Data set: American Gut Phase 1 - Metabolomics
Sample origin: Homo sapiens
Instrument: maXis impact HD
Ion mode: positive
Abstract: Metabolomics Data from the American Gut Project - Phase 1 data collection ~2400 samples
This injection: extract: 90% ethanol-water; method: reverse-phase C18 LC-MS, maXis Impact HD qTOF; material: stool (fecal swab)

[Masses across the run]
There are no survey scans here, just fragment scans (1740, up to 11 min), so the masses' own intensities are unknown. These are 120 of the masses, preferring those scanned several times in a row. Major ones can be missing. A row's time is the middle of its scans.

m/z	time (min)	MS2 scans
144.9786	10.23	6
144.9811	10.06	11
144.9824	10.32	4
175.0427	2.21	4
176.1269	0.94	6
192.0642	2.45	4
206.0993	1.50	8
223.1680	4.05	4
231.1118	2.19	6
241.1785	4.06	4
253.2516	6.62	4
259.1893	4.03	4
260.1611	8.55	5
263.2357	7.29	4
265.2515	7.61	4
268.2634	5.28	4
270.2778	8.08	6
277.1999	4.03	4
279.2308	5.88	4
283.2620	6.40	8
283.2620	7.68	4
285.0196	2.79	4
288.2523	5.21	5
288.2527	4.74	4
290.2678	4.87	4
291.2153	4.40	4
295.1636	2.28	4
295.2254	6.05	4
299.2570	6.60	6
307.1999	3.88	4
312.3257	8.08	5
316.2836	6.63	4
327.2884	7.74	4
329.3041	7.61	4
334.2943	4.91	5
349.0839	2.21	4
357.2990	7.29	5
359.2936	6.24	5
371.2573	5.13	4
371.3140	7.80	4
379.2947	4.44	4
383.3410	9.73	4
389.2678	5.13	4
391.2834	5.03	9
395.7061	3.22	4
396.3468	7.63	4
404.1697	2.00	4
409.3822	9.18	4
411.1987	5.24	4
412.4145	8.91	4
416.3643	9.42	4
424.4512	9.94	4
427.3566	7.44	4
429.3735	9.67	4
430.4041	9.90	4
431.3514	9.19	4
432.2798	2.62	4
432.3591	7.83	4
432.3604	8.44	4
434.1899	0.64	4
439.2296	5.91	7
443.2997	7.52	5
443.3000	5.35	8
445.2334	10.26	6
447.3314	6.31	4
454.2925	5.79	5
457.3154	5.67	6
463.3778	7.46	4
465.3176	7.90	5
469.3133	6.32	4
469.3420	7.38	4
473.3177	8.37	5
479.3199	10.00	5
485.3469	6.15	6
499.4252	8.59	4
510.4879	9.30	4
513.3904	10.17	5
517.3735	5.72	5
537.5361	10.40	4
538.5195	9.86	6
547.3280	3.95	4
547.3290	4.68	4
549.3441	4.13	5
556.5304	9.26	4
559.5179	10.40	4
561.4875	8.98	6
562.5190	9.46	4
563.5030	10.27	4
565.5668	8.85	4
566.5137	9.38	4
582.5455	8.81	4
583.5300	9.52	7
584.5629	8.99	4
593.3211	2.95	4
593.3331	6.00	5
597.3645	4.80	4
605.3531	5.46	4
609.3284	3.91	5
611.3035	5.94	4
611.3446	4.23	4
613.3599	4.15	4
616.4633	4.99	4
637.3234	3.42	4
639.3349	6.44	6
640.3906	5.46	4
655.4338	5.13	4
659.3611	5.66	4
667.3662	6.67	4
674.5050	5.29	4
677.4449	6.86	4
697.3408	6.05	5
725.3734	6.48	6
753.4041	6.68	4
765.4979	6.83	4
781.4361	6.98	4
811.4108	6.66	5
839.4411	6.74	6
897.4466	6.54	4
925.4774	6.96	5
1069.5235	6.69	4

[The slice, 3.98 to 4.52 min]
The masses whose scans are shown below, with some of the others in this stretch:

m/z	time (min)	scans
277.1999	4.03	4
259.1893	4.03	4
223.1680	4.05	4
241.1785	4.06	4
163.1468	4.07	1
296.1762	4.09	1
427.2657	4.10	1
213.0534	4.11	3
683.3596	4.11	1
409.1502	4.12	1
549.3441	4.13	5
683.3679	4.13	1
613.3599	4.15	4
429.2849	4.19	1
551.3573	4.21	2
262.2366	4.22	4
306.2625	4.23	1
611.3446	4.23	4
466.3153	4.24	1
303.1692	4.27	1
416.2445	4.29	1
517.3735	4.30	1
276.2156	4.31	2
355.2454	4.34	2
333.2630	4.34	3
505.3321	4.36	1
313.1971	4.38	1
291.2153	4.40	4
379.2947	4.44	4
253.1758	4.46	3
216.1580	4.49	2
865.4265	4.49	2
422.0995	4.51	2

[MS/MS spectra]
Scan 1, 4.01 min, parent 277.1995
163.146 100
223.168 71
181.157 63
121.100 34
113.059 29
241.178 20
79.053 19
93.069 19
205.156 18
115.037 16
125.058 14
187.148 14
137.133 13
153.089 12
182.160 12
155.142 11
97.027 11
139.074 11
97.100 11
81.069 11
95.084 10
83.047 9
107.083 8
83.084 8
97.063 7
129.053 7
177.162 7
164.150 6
C14H29O5+; most likely C14H28O5 as [M+H]+. No structure assigned.
Annotated peaks: 241.178 C14H25O3+ loss of 2 H2O; 223.168 C14H23O2+ loss of 3 H2O; 205.156 C14H21O+; 187.148 C14H19+; 181.157 C12H21O+; 177.162 C13H21+; 163.146 C12H19+; 155.142 C10H19O+; 139.074 C8H11O2+; 137.133 C10H17+; 129.053 C6H9O3+; 125.058 C7H9O2+; 121.100 C9H13+; 113.059 C6H9O2+; 97.100 C7H13+; 97.063 C6H9O+; 97.027 C5H5O2+; 95.084 C7H11+; 93.069 C7H9+; 83.084 C6H11+; 81.069 C6H9+; 79.053 C6H7+

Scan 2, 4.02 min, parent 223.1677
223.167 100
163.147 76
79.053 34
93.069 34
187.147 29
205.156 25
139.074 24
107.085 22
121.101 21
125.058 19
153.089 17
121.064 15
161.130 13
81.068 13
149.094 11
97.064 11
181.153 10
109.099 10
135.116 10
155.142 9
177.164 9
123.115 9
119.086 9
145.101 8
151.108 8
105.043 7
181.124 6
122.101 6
The ion is C14H23O2+.
Annotated peaks: 223.167 C14H23O2+ (precursor); 205.156 C14H21O+ loss of H2O; 187.147 C14H19+ loss of 2 H2O; 177.164 C13H21+ loss of CH2O2; 163.147 C12H19+ loss of C2H4O2; 161.130 C12H17+ loss of C2H6O2; 155.142 C10H19O+ loss of C4H4O; 153.089 C9H13O2+ loss of C5H10; 149.094 C10H13O+ loss of C4H10O; 145.101 C11H13+; 139.074 C8H11O2+ loss of C6H12; 135.116 C10H15+ loss of C4H8O2; 125.058 C7H9O2+ loss of C7H14; 123.115 C9H15+; 121.101 C9H13+; 121.064 C8H9O+; 109.099 C8H13+; 107.085 C8H11+; 97.064 C6H9O+; 93.069 C7H9+; 81.068 C6H9+; 79.053 C6H7+

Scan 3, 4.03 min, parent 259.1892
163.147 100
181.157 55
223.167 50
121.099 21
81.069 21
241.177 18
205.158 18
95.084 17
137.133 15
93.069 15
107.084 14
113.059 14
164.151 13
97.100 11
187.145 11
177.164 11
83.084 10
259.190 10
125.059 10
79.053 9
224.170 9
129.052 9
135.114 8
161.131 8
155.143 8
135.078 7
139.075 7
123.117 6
Elutes with scan 1, and together they fit one molecule, C14H28O5, as [M+H]+ there and [M+H-H2O]+ here. The ion is then C14H27O4+.
Annotated peaks: 259.190 C14H27O4+ (precursor); 241.177 C14H25O3+ loss of H2O; 223.167 C14H23O2+ loss of 2 H2O; 205.158 C14H21O+ loss of 3 H2O; 181.157 C12H21O+ loss of C2H6O3; 163.147 C12H19+; 161.131 C12H17+; 155.143 C10H19O+; 139.075 C8H11O2+; 135.078 C9H11O+; 125.059 C7H9O2+; 123.117 C9H15+; 121.099 C9H13+; 113.059 C6H9O2+; 107.084 C8H11+; 97.100 C7H13+; 95.084 C7H11+; 93.069 C7H9+; 83.084 C6H11+; 81.069 C6H9+; 79.053 C6H7+

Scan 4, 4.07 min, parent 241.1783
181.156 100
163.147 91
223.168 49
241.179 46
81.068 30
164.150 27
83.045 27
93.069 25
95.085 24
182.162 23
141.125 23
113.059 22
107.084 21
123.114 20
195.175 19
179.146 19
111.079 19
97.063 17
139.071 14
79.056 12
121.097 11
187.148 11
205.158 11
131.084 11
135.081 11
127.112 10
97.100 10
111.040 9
Appears at about the same time as scan 1, and together they fit one molecule, C14H28O5, as [M+H]+ there and [M+H-2H2O]+ here. The ion is then C14H25O3+.
Annotated peaks: 241.179 C14H25O3+ (precursor); 223.168 C14H23O2+ loss of H2O; 205.158 C14H21O+ loss of 2 H2O; 187.148 C14H19+ loss of 3 H2O; 181.156 C12H21O+ loss of C2H4O2; 163.147 C12H19+ loss of C2H6O3; 131.084 C10H11+; 113.059 C6H9O2+; 111.079 C7H11O+; 107.084 C8H11+; 97.100 C7H13+; 97.063 C6H9O+; 95.085 C7H11+; 93.069 C7H9+; 81.068 C6H9+

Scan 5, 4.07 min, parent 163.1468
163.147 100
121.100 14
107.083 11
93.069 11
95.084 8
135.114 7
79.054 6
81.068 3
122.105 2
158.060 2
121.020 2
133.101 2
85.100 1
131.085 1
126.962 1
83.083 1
Best ion formula, uncertain: C12H19+. Possibly formed in the source.
Annotated peaks: 163.147 C12H19+ (precursor); 133.101 C10H13+ loss of C2H6; 121.100 C9H13+ loss of C3H6; 95.084 C7H11+ loss of C5H8; 93.069 C7H9+ loss of C5H10; 85.100 C6H13+ loss of C6H6; 79.054 C6H7+ loss of C6H12

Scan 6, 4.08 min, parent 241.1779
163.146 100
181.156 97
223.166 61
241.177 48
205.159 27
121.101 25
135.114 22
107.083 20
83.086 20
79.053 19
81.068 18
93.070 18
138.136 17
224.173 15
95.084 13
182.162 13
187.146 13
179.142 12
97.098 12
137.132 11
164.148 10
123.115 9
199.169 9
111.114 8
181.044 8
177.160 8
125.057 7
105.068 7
Elutes with scan 1, and the two masses fit one molecule, C14H28O5, as [M+H]+ there and [M+H-2H2O]+ here. That would make the ion C14H25O3+.
Annotated peaks: 241.177 C14H25O3+ (precursor); 223.166 C14H23O2+ loss of H2O; 199.169 C12H23O2+ loss of C2H2O; 187.146 C14H19+ loss of 3 H2O; 181.156 C12H21O+ loss of C2H4O2; 179.142 C12H19O+ loss of C2H6O2; 163.146 C12H19+ loss of C2H6O3; 137.132 C10H17+; 135.114 C10H15+; 123.115 C9H15+; 121.101 C9H13+; 105.068 C8H9+; 95.084 C7H11+; 93.070 C7H9+; 83.086 C6H11+; 81.068 C6H9+; 79.053 C6H7+

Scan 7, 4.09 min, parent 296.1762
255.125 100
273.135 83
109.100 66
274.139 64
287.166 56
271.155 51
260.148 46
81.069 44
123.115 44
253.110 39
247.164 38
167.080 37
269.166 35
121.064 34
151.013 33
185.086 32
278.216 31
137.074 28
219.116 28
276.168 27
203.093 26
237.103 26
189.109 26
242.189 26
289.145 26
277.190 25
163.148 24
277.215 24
Losses from the precursor: HF to 276.168, C3H9N to 237.103. Low-mass fragments fit 163.148 C12H19+, 109.100 C8H13+, 81.069 C6H9+. No confident formula. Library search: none.

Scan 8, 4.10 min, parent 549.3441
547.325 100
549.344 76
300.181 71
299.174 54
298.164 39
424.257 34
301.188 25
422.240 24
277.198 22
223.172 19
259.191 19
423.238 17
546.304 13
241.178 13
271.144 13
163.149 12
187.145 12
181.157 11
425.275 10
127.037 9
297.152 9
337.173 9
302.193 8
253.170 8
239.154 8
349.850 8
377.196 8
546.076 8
No confident formula. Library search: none.

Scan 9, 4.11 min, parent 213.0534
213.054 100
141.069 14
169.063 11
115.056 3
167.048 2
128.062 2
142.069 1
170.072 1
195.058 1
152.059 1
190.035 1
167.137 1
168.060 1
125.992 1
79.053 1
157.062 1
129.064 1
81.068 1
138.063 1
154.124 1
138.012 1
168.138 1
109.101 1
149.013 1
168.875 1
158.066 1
Tentatively urolithin B, O=c1oc2cc(O)ccc2c2ccccc12 or a related isomer (C13H8O3, [M+H]+). This scan alone may not settle the call.
Annotated peaks: 213.054 C13H9O3+ (precursor); 169.063 C12H9O+ loss of CO2; 167.048 C12H7O+ loss of CH2O2; 157.062 C11H9O+ loss of C2O2; 141.069 C11H9+ loss of C2O3
Ranked candidates for C13H8O3 [M+H]+: urolithin B, O=c1oc2cc(O)ccc2c2ccccc12: 35%; 4H-benzo[g]isochromene-1,3-dione, O=C1Cc2cc3ccccc3cc2C(=O)O1: 3%; 5-(2-phenylethynyl)furan-2-carboxylic acid, O=C(O)c1ccc(C#Cc2ccccc2)o1: 3%; none of these: 59%

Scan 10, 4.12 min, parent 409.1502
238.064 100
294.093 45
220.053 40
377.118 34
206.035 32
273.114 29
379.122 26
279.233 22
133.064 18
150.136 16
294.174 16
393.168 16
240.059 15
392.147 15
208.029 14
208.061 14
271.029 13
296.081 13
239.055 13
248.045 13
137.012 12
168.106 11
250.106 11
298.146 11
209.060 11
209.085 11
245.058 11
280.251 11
The ion is C20H26ClN2O5+.

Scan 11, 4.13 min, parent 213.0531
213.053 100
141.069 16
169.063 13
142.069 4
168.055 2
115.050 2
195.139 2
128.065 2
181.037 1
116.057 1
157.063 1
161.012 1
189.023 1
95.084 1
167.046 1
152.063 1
Tentatively urolithin B, O=c1oc2cc(O)ccc2c2ccccc12 or a related isomer (C13H8O3, [M+H]+). This scan alone may not settle the call.
Annotated peaks: 213.053 C13H9O3+ (precursor); 169.063 C12H9O+ loss of CO2; 157.063 C11H9O+ loss of C2O2; 141.069 C11H9+ loss of C2O3
Ranked candidates for C13H8O3 [M+H]+: urolithin B, O=c1oc2cc(O)ccc2c2ccccc12: 31%; 4H-benzo[g]isochromene-1,3-dione, O=C1Cc2cc3ccccc3cc2C(=O)O1: 3%; 5-(2-phenylethynyl)furan-2-carboxylic acid, O=C(O)c1ccc(C#Cc2ccccc2)o1: 3%; none of these: 63%

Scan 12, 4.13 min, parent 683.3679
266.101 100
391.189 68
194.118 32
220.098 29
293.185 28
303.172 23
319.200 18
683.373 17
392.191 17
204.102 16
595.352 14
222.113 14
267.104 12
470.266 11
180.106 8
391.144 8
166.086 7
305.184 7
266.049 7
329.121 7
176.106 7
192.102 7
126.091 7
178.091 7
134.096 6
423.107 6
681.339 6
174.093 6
Low-mass fragments fit 134.096 C9H12N+, 126.091 C7H12NO+. No confident formula. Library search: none.

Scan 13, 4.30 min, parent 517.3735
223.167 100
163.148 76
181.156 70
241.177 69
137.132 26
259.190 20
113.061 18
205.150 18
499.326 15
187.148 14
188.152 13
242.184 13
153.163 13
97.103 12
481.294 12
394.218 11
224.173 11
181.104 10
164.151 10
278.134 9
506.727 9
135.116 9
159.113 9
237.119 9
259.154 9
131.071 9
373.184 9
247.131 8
Low-mass fragments fit 163.148 C12H19+, 153.163 C11H21+, 137.132 C10H17+, 135.116 C10H15+. No confident formula. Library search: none.

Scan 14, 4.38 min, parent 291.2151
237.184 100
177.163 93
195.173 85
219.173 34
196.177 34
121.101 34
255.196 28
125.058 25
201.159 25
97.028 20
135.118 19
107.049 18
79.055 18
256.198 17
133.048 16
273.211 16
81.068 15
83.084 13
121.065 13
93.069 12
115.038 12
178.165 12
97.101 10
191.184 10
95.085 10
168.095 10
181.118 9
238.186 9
C15H31O5+; most likely C15H30O5 as [M+H]+. No structure assigned.
Annotated peaks: 237.184 C15H25O2+ loss of 3 H2O; 219.173 C15H23O+; 195.173 C13H23O+; 177.163 C13H21+; 133.048 C5H9O4+; 125.058 C7H9O2+; 121.101 C9H13+; 115.038 C5H7O3+; 107.049 C7H7O+; 97.101 C7H13+; 97.028 C5H5O2+; 95.085 C7H11+; 93.069 C7H9+; 79.055 C6H7+

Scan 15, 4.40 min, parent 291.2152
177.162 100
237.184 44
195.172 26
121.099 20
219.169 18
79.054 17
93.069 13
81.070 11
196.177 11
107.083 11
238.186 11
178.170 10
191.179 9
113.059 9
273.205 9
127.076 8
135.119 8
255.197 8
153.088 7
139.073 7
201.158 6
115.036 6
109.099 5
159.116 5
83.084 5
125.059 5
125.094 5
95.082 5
C15H31O5+; most likely C15H30O5 as [M+H]+. No structure assigned.
Annotated peaks: 273.205 C15H29O4+ loss of H2O; 237.184 C15H25O2+ loss of 3 H2O; 195.172 C13H23O+; 191.179 C14H23+; 177.162 C13H21+; 159.116 C12H15+; 139.073 C8H11O2+; 125.094 C8H13O+; 125.059 C7H9O2+; 121.099 C9H13+; 113.059 C6H9O2+; 107.083 C8H11+; 93.069 C7H9+; 83.084 C6H11+; 81.070 C6H9+; 79.054 C6H7+

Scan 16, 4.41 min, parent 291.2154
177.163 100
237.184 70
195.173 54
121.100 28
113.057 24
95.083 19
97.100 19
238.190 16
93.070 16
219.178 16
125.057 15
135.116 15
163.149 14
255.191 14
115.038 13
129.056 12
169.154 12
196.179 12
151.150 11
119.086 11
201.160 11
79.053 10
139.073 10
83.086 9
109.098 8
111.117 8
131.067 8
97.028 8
C15H31O5+; most likely C15H30O5 as [M+H]+. No structure assigned.
Annotated peaks: 237.184 C15H25O2+ loss of 3 H2O; 195.173 C13H23O+; 177.163 C13H21+; 139.073 C8H11O2+; 135.116 C10H15+; 121.100 C9H13+; 119.086 C9H11+; 115.038 C5H7O3+; 111.117 C8H15+; 97.100 C7H13+; 97.028 C5H5O2+; 93.070 C7H9+; 83.086 C6H11+; 79.053 C6H7+

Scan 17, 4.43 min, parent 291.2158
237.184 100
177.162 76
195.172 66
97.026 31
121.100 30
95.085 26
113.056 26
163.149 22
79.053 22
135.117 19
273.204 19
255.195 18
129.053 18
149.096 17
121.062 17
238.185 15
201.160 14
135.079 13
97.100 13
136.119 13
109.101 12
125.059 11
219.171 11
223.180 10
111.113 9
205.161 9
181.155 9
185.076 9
C15H31O5+; most likely C15H30O5 as [M+H]+. No structure assigned.
Annotated peaks: 273.204 C15H29O4+ loss of H2O; 255.195 C15H27O3+ loss of 2 H2O; 237.184 C15H25O2+ loss of 3 H2O; 219.171 C15H23O+; 195.172 C13H23O+; 177.162 C13H21+; 149.096 C10H13O+; 135.079 C9H11O+; 129.053 C6H9O3+; 125.059 C7H9O2+; 121.100 C9H13+; 109.101 C8H13+; 97.100 C7H13+; 97.026 C5H5O2+; 95.085 C7H11+; 79.053 C6H7+

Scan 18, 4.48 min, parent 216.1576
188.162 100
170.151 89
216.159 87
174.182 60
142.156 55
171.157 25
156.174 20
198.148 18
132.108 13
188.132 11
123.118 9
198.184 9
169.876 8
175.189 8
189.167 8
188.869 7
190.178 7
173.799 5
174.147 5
C11H22NO3+; most likely C11H21NO3 as [M+H]+. No structure assigned. Likely class: Carboxylic acids and derivatives. This scan alone may not settle the call.
Annotated peaks: 216.159 C11H22NO3+ (precursor); 198.148 C11H20NO2+ loss of H2O; 188.162 C10H22NO2+ loss of CO; 174.147 C9H20NO2+ loss of C2H2O; 170.151 C10H20NO+ loss of CH2O2

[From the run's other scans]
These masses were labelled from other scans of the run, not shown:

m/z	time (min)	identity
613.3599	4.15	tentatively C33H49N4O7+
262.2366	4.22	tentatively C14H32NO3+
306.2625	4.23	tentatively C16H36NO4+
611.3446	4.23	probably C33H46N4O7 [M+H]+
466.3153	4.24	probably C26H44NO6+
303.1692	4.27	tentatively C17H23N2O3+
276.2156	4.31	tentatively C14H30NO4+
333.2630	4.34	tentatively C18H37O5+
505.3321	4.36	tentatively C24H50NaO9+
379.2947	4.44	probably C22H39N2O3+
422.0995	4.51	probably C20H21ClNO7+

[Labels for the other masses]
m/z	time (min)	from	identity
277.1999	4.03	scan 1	probably C14H28O5 [M+H]+
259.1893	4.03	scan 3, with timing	probably [M+H-H2O]+ of the molecule that gives 277.1999 (C14H28O5)
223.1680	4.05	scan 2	C14H23O2+
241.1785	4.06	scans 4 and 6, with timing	probably [M+H-2H2O]+ of the molecule that gives 277.1999 (C14H28O5)
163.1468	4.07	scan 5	tentatively C12H19+
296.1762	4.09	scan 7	unlabelled
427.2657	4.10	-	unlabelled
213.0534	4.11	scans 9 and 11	tentatively urolithin B or an isomer, C13H8O3 [M+H]+
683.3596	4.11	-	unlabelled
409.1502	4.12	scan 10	probably C20H26ClN2O5+
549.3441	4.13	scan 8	unlabelled
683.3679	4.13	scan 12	unlabelled
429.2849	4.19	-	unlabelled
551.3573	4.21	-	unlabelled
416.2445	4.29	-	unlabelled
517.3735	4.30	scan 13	unlabelled
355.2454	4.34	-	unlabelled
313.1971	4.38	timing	probably [M+Na]+ of the molecule that gives 291.2153 (C15H30O5)
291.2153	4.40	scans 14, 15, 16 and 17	probably C15H30O5 [M+H]+
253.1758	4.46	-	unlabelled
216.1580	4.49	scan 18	probably C11H21NO3 [M+H]+
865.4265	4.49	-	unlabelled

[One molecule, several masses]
- At 4.03 min, 3 masses probably come from one molecule, C14H28O5: 277.1999 [M+H]+, 259.1893 [M+H-H2O]+ and 241.1785 [M+H-2H2O]+.
- At 4.40 min, 2 masses probably come from one molecule, C15H30O5: 291.2153 [M+H]+ and 313.1971 [M+Na]+.